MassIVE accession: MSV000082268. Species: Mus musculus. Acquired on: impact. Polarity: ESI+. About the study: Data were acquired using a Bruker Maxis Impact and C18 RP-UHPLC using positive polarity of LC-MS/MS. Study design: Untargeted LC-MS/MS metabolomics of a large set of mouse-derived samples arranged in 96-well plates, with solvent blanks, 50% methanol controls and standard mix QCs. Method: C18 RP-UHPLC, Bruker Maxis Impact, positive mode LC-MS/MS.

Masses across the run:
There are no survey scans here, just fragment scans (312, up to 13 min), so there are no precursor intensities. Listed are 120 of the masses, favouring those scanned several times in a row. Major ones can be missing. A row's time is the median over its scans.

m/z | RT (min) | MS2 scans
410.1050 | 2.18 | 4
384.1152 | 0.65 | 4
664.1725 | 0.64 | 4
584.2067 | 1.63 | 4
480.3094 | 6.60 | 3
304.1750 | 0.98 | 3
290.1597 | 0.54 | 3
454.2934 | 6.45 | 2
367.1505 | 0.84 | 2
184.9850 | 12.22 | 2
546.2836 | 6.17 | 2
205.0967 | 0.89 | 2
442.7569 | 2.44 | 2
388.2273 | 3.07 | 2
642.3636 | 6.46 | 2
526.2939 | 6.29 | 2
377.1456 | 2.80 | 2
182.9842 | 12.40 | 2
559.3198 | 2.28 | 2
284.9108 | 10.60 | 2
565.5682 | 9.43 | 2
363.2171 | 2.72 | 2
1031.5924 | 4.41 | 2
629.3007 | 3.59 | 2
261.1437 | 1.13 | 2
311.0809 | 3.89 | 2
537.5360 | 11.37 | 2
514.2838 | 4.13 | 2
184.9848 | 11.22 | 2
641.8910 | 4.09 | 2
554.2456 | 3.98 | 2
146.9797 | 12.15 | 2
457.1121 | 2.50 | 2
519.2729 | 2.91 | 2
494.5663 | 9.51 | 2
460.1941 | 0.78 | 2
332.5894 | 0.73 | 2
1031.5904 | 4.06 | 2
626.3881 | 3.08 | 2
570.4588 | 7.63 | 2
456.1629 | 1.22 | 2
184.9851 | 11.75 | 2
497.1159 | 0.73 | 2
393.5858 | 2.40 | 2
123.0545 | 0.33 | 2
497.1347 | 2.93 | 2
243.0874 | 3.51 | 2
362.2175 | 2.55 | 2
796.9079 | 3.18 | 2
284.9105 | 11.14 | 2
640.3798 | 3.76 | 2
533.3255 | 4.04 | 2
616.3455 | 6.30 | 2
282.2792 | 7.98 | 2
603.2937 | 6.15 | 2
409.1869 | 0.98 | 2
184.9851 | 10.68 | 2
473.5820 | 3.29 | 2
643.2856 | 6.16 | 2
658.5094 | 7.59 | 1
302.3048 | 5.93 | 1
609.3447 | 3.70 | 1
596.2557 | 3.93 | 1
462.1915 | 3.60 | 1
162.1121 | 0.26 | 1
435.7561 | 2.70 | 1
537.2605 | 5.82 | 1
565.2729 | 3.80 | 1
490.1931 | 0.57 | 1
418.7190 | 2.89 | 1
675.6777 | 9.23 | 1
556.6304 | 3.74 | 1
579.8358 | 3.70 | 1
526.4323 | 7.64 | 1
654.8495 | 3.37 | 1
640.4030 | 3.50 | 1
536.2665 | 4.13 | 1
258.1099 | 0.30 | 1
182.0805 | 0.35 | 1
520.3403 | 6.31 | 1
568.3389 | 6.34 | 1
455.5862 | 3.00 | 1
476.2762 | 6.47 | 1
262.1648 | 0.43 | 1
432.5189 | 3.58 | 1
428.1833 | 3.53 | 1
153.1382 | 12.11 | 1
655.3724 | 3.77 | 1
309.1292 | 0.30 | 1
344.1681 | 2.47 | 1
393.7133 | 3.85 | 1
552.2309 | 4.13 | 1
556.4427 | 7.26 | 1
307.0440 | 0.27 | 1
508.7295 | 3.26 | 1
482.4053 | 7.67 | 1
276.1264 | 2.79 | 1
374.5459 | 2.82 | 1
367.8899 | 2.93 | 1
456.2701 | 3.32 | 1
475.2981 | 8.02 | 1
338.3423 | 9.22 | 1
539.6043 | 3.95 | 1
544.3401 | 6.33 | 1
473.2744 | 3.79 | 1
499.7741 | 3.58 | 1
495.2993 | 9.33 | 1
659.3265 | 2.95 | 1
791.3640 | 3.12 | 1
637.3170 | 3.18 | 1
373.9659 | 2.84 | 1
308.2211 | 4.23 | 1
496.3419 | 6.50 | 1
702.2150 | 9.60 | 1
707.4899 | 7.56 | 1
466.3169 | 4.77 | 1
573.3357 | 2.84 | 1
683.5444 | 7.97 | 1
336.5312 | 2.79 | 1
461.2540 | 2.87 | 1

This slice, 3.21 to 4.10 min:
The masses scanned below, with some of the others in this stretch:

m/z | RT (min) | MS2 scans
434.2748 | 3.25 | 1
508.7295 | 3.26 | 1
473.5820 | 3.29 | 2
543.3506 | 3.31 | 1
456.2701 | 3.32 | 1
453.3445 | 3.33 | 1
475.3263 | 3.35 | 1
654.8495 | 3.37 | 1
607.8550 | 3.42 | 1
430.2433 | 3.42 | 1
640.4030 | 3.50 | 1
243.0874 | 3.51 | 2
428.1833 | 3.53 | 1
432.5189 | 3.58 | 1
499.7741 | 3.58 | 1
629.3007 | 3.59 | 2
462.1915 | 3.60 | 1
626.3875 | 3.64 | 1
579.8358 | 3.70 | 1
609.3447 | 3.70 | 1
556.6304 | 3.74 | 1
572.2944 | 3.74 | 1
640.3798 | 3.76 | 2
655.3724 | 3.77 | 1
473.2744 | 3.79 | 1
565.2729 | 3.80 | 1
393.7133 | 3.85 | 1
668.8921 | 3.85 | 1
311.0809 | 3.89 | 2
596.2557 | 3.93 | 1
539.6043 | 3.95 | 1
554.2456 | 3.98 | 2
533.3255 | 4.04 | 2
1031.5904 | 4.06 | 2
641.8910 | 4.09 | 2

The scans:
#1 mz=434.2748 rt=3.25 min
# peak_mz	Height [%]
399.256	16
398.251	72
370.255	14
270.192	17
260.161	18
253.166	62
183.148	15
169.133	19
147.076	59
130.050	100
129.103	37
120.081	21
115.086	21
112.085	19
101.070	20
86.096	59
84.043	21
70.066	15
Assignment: Neutral losses: 2 H2O to 398.251. Small ions: 169.133 C9H17N2O+, 147.076 C5H11N2O3+, 130.050 C5H8NO3+, 120.081 C8H10N+, 115.086 C5H11N2O+, 101.070 C4H9N2O+, 86.096 C5H12N+. Possible markers: 120.081 (phenylalanine immonium), 86.096 (leucine or isoleucine immonium). Formula: undetermined. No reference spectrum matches.

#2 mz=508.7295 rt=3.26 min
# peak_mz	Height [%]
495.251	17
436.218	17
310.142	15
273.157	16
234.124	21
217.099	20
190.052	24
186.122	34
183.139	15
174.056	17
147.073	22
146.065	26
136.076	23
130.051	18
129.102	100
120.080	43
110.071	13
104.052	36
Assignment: Small ions: 136.076 C8H10NO+, 129.102 C6H13N2O+, 120.080 C8H10N+. Possible markers: 136.076 (tyrosine immonium), 120.080 (phenylalanine immonium). Formula: undetermined. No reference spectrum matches.

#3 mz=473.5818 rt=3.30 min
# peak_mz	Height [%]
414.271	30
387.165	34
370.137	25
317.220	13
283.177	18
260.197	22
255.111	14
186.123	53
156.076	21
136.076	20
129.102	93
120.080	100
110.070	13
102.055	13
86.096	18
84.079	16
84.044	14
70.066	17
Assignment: Small ions: 156.076 C6H10N3O2+, 136.076 C8H10NO+, 129.102 C6H13N2O+, 120.080 C8H10N+, 110.070 C5H8N3+, 102.055 C4H8NO2+, 86.096 C5H12N+, 84.044 C4H6NO+. Possible markers: 136.076 (tyrosine immonium), 120.080 (phenylalanine immonium), 86.096 (leucine or isoleucine immonium). Formula: undetermined. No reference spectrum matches.

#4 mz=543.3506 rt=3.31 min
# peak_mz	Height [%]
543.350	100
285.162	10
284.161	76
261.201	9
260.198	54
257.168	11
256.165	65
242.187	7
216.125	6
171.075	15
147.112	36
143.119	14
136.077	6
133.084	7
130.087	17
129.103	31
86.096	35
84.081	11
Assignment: Likely formula C25H46N6O7 ([M+H]+, ion C25H47N6O7+). Class: Polypeptides.
Peak formulas, by exact mass:
543.350 = C25H47N6O7+ (precursor)
256.165 = C12H22N3O3+
171.075 = C7H11N2O3+
147.112 = C6H15N2O2+
130.087 = C6H12NO2+
129.103 = C6H13N2O+
86.096 = C5H12N+
84.081 = C5H10N+

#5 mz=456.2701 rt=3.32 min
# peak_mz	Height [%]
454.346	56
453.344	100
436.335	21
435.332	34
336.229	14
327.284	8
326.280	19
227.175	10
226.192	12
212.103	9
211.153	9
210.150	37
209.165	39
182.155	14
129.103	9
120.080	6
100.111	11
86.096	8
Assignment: Ion formula probably C22H38N3O7+. Another ion of the same compound would help confirm this. Some main peaks are unassigned, so the spectrum may be mixed.

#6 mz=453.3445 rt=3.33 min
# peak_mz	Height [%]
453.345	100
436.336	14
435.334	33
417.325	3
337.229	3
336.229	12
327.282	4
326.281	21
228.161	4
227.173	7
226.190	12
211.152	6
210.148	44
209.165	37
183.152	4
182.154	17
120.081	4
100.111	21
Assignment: Small ions: 120.081 C8H10N+, 100.111 C6H14N+. Formula: undetermined. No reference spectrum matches.

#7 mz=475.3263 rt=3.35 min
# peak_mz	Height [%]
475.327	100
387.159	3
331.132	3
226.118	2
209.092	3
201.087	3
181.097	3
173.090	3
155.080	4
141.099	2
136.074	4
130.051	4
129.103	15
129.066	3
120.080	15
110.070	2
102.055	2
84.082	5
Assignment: Small ions: 120.080 C8H10N+, 110.070 C5H8N3+, 102.055 C4H8NO2+. Possible markers: 120.080 (phenylalanine immonium). Formula: undetermined. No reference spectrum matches.

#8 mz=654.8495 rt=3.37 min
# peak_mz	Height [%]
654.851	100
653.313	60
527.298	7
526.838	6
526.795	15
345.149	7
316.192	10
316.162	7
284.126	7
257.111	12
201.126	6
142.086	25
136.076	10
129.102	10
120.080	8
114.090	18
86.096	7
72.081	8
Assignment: Small ions: 142.086 C7H12NO2+, 136.076 C8H10NO+, 129.102 C6H13N2O+, 120.080 C8H10N+, 86.096 C5H12N+, 72.081 C4H10N+. Possible markers: 136.076 (tyrosine immonium). Formula: undetermined. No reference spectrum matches.

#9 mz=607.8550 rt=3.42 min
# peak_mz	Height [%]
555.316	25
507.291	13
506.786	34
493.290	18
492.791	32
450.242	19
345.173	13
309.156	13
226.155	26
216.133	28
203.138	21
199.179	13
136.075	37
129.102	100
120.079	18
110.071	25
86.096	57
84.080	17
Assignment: Small ions: 129.102 C6H13N2O+, 86.096 C5H12N+, 84.080 C5H10N+. Possible markers: 86.096 (leucine or isoleucine immonium), 84.080 (lysine or pipecolate immonium). Formula: undetermined. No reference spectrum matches.

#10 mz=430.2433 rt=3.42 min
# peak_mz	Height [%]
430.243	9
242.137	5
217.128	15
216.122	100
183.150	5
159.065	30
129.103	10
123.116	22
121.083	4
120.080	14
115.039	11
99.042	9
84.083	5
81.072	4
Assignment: Likely COC(=O)CCC(=O)OCCN1C(C)(C)CC(OC(=O)CCC(=O)OC)CC1(C)C (C21H35NO8, [M+H]+).
Possible structures for C21H35NO8 [M+H]+ (probability):
COC(=O)CCC(=O)OCCN1C(C)(C)CC(OC(=O)CCC(=O)OC)CC1(C)C, p=0.77
other, p=0.23
Peak formulas, by exact mass:
430.243 = C21H36NO8+ (precursor)
242.137 = C12H20NO4+
216.122 = C10H18NO4+
159.065 = C7H11O4+
123.116 = C9H15+
120.080 = C8H10N+
115.039 = C5H7O3+

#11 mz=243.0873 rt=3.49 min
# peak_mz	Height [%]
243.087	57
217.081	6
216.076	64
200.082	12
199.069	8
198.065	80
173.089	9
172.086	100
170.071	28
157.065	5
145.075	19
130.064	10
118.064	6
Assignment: [M+H]+ of lumichrome (C12H10N4O2); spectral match. c1(=O)[nH]c(=O)[nH]c2nc3cc(C)c(C)cc3nc12 Stereochemistry is not determined.
Peak formulas, by exact mass:
243.087 = C12H11N4O2+ (precursor)
216.076 = C11H10N3O2+ (loss of HCN)
198.065 = C11H8N3O+ (loss of CH3NO)
172.086 = C10H10N3+ (loss of C2HNO2)
170.071 = C10H8N3+ (loss of C2H3NO2)
145.075 = C9H9N2+ (loss of C3H2N2O2)
130.064 = C9H8N+
118.064 = C8H8N+

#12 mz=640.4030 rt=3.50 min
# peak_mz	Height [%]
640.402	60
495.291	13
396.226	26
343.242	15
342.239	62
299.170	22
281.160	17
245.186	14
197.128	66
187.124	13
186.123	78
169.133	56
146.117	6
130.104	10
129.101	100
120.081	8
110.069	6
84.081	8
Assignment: Likely formula C30H53N7O8 ([M+H]+, ion C30H54N7O8+). Class: Polypeptides.
Peak formulas, by exact mass:
640.402 = C30H54N7O8+ (precursor)
342.239 = C18H28N7+
281.160 = C13H21N4O3+
245.186 = C15H23N3+•
197.128 = C10H17N2O2+
186.123 = C8H16N3O2+
169.133 = C9H17N2O+
146.117 = C7H16NO2+
129.101 = C6H13N2O+
120.081 = C8H10N+
84.081 = C5H10N+

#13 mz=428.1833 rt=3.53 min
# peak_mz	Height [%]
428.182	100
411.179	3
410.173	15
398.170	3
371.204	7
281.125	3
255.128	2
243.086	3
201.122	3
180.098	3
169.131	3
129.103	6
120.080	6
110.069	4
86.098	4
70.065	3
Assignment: Neutral losses: CH2O to 398.170. Candidate ion formulas, none certain: C20H31NO7P+ 0.54. Top candidate: [M+H]+ of C20H30NO7P. If C20H31NO7P+: assigned product ions: 410.173 C20H29NO6P+, 398.170 C19H29NO6P+, 120.080 C8H10N+, 70.065 C4H8N+. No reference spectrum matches.

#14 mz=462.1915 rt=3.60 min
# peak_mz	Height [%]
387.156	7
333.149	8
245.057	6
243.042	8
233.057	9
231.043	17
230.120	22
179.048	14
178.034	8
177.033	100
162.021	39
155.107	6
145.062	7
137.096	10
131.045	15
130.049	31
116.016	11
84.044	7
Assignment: Likely formula C19H31N3O8S ([M+H]+, ion C19H32N3O8S+). Class: Carboxylic acids and derivatives.
Peak formulas, by exact mass:
387.156 = C17H27N2O6S+ (loss of C2H5NO2)
230.120 = C11H20NO2S+
162.021 = C5H8NO3S+
155.107 = C9H15O2+
137.096 = C9H13O+
131.045 = C4H7N2O3+
130.049 = C5H8NO3+
116.016 = C4H6NOS+
84.044 = C4H6NO+

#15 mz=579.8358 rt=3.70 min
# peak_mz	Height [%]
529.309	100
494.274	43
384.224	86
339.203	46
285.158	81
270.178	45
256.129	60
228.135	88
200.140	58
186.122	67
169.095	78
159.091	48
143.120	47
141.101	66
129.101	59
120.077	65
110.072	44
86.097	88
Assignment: Small ions: 159.091 C10H11N2+, 86.097 C5H12N+. Possible markers: 159.091 (tryptophan immonium), 86.097 (leucine or isoleucine immonium). Formula: undetermined. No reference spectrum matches.

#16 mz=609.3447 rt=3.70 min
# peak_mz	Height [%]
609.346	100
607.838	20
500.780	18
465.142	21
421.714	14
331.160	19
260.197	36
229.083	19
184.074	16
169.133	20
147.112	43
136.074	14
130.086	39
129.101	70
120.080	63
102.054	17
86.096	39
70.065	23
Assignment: Small ions: 169.133 C9H17N2O+, 147.112 C6H15N2O2+, 130.086 C6H12NO2+, 120.080 C8H10N+, 102.054 C4H8NO2+, 86.096 C5H12N+, 70.065 C4H8N+. Possible markers: 120.080 (phenylalanine immonium), 70.065 (proline immonium). Formula: undetermined. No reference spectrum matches.

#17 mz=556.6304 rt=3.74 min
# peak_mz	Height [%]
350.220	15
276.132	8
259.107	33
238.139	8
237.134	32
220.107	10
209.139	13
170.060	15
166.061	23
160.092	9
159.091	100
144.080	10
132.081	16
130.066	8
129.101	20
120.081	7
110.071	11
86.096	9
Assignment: Small ions: 159.091 C10H11N2+, 144.080 C10H10N+, 132.081 C9H10N+, 120.081 C8H10N+, 86.096 C5H12N+. Possible markers: 159.091 (tryptophan immonium). Formula: undetermined. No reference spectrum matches.

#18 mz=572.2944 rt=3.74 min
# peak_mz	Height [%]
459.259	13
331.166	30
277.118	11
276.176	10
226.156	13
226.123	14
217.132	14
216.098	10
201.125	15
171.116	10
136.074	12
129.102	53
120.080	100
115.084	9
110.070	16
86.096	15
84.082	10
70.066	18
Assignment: Small ions: 171.116 C13H15+, 129.102 C6H13N2O+, 120.080 C8H10N+, 110.070 C5H8N3+, 86.096 C5H12N+, 70.066 C4H8N+. Possible markers: 120.080 (phenylalanine immonium), 110.070 (histidine immonium), 70.066 (proline immonium). Formula: undetermined. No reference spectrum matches.

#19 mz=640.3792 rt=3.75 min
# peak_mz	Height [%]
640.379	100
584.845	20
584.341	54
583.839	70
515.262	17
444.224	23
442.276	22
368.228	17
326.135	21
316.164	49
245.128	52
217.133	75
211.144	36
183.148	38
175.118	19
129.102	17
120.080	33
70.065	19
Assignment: Small ions: 129.102 C6H13N2O+, 120.080 C8H10N+, 70.065 C4H8N+. Possible markers: 120.080 (phenylalanine immonium), 70.065 (proline immonium). Formula: undetermined. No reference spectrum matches.

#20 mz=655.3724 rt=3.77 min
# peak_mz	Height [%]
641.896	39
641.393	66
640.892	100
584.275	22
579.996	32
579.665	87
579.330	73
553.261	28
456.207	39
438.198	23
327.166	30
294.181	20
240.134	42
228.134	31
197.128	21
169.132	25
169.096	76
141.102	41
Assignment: Small ions: 141.102 C7H13N2O+. Formula: undetermined. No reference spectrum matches.

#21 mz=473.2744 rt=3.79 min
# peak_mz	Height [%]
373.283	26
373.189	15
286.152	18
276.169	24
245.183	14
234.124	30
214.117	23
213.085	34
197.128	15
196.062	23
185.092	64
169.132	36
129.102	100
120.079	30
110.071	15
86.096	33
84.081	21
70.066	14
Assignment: Small ions: 120.079 C8H10N+, 110.071 C5H8N3+, 86.096 C5H12N+, 84.081 C5H10N+. Possible markers: 120.079 (phenylalanine immonium), 110.071 (histidine immonium), 86.096 (leucine or isoleucine immonium). Formula: undetermined. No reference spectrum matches.

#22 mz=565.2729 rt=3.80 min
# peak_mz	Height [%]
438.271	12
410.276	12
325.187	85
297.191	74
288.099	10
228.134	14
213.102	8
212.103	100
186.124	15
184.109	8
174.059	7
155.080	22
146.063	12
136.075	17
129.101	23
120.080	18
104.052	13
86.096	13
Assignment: Small ions: 136.075 C8H10NO+, 120.080 C8H10N+, 86.096 C5H12N+. Possible markers: 136.075 (tyrosine immonium), 120.080 (phenylalanine immonium). Formula: undetermined. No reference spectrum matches.

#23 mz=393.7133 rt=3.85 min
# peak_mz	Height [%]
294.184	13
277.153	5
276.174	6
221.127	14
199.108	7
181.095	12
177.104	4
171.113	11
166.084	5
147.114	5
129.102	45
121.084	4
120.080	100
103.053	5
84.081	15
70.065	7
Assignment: Small ions: 129.102 C6H13N2O+, 120.080 C8H10N+, 84.081 C5H10N+, 70.065 C4H8N+. Possible markers: 120.080 (phenylalanine immonium), 84.081 (lysine or pipecolate immonium). Formula: undetermined. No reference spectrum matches.

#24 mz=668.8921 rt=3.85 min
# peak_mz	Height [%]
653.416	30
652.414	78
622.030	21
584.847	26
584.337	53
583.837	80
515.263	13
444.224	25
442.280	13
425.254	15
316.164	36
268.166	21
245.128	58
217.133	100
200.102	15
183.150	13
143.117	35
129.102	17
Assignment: Small ions: 129.102 C6H13N2O+. Formula: undetermined. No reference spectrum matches.

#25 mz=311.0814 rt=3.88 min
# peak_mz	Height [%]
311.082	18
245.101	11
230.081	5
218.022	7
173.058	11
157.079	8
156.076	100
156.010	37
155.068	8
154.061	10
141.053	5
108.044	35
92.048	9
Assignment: Likely Sulfadimethoxine, COc1cc(NS(=O)(=O)c2ccc(N)cc2)nc(OC)n1 (C12H14N4O4S, [M+H]+). Class: Benzene and substituted derivatives.
Possible structures for C12H14N4O4S [M+H]+ (probability):
Sulfadimethoxine, COc1cc(NS(=O)(=O)c2ccc(N)cc2)nc(OC)n1, p=0.79
sulphamoprine, COc1cc(OC)nc(NS(=O)(=O)c2ccc(N)cc2)n1, p=0.09
Sulfadoxine, COc1ncnc(NS(=O)(=O)c2ccc(N)cc2)c1OC, p=0.05
other, p=0.07
Peak formulas, by exact mass:
311.082 = C12H15N4O4S+ (precursor)
218.022 = C6H8N3O4S+ (loss of C6H7N)
156.076 = C6H10N3O2+
156.010 = C6H6NO2S+
154.061 = C6H8N3O2+
108.044 = C6H6NO+
92.048 = C6H6N+

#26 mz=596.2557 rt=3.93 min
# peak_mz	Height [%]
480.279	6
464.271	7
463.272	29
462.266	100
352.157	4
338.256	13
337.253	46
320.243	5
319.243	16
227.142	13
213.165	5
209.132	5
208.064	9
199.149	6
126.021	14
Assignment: Tentatively 3-Sulfocholyltaurine, CC(CCC(=O)NCCS(=O)(=O)O)C1CCC2C3C(O)CC4CC(OS(=O)(=O)O)CCC4(C)C3CC(O)C12C or a related isomer (C26H45NO10S2, [M+H]+). Class: Steroids and steroid derivatives.
Possible structures for C26H45NO10S2 [M+H]+ (probability):
3-Sulfocholyltaurine, CC(CCC(=O)NCCS(=O)(=O)O)C1CCC2C3C(O)CC4CC(OS(=O)(=O)O)CCC4(C)C3CC(O)C12C, p=0.40
CC(CCC(=O)NCCS(=O)(=O)O)C1CCC2C3C(OS(=O)(=O)O)CC4CC(O)CCC4(C)C3CC(O)C12C, p=0.13
CC(CCC(=O)NCCS(=O)(=O)O)C1CCC2C3C(OS(=O)(=O)O)C(O)C4CC(O)CCC4(C)C3CCC12C, p=0.06
other, p=0.41
Peak formulas, by exact mass:
462.266 = C22H40NO9+
337.253 = C21H37OS+
319.243 = C21H35S+
227.142 = C16H19O+
209.132 = C16H17+
126.021 = C2H8NO3S+

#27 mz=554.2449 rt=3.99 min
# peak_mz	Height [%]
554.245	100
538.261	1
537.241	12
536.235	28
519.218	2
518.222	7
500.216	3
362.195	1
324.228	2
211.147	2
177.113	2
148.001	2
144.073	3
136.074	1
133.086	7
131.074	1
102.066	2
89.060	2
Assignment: Neutral losses: 2 H2O to 518.222. Small ions: 133.086 C6H13O3+. Possible markers: 133.086 (polyethylene glycol unit). Candidate ion formulas, none certain: C27H37N3NaO8+ 0.08. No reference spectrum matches.

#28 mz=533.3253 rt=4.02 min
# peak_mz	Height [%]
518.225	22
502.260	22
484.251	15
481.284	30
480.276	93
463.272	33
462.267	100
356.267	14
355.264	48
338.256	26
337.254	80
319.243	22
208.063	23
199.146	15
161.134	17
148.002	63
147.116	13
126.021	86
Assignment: [M+NH4]+ of C26H45NO7S; best candidate, uncertain: taurohyocholic acid, CC(CCC(=O)NCCS(=O)(=O)O)C1CCC2C3C(O)C(O)C4CC(O)CCC4(C)C3CCC12C. Class: Steroids and steroid derivatives.
Possible structures for C26H45NO7S [M+NH4]+ (probability):
taurohyocholic acid, CC(CCC(=O)NCCS(=O)(=O)O)C1CCC2C3C(O)C(O)C4CC(O)CCC4(C)C3CCC12C, p=0.66
CC(CCC(=O)NCCS(=O)(=O)O)C1CCC2C3(O)CCC4CC(O)CCC4(C)C3CC(O)C12C, p=0.05
other, p=0.29
Peak formulas, by exact mass:
481.284 = C26H43NO5S+•
480.276 = C26H42NO5S+ (loss of 2 H2O + NH3)
462.267 = C26H40NO4S+
355.264 = C21H39O2S+
337.254 = C21H37OS+
319.243 = C21H35S+
208.063 = C7H14NO4S+
147.116 = C11H15+
126.021 = C2H8NO3S+

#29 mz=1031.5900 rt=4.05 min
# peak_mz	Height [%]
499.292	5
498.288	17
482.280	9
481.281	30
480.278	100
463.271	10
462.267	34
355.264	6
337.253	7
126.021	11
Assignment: Composition C52H91N2O14S2+; not identified further. Class: Steroids and steroid derivatives.
Peak formulas, by exact mass:
355.264 = C21H39O2S+
126.021 = C2H8NO3S+

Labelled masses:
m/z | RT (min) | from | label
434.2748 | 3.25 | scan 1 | unknown
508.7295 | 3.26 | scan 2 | unknown
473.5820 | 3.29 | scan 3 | unknown
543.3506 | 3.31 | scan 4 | probably C25H46N6O7 [M+H]+
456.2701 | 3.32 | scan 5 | tentatively C22H38N3O7+ (the spectrum may be mixed)
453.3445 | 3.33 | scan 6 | unknown
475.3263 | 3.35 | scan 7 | unknown
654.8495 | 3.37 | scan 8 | unknown
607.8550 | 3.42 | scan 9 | unknown
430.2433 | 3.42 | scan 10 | likely COC(=O)CCC(=O)OCCN1C(C)(C)CC(OC(=O)CCC(=O)OC)CC1(C)C, C21H35NO8 [M+H]+, usually a lab contaminant
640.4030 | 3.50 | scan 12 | probably C30H53N7O8 [M+H]+
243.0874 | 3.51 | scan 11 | putatively lumichrome, C12H10N4O2 [M+H]+
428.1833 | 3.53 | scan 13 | unknown
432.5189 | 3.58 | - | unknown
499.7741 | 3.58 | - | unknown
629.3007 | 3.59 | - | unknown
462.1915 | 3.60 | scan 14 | probably C19H31N3O8S [M+H]+
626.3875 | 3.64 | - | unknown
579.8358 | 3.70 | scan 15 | unknown
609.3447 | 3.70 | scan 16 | unknown
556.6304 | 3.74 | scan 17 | unknown
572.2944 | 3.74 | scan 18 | unknown
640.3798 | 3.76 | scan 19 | unknown
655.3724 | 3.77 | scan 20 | unknown
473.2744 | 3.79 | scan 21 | unknown
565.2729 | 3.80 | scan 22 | unknown
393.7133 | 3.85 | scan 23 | unknown
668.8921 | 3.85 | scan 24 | unknown
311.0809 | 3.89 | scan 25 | likely Sulfadimethoxine, C12H14N4O4S [M+H]+, often an added standard
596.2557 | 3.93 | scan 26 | tentatively 3-Sulfocholyltaurine or an isomer, C26H45NO10S2 [M+H]+
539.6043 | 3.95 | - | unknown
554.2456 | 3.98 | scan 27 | unknown
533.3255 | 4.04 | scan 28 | tentatively taurohyocholic acid, C26H45NO7S [M+NH4]+
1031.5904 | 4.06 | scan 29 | C52H91N2O14S2+
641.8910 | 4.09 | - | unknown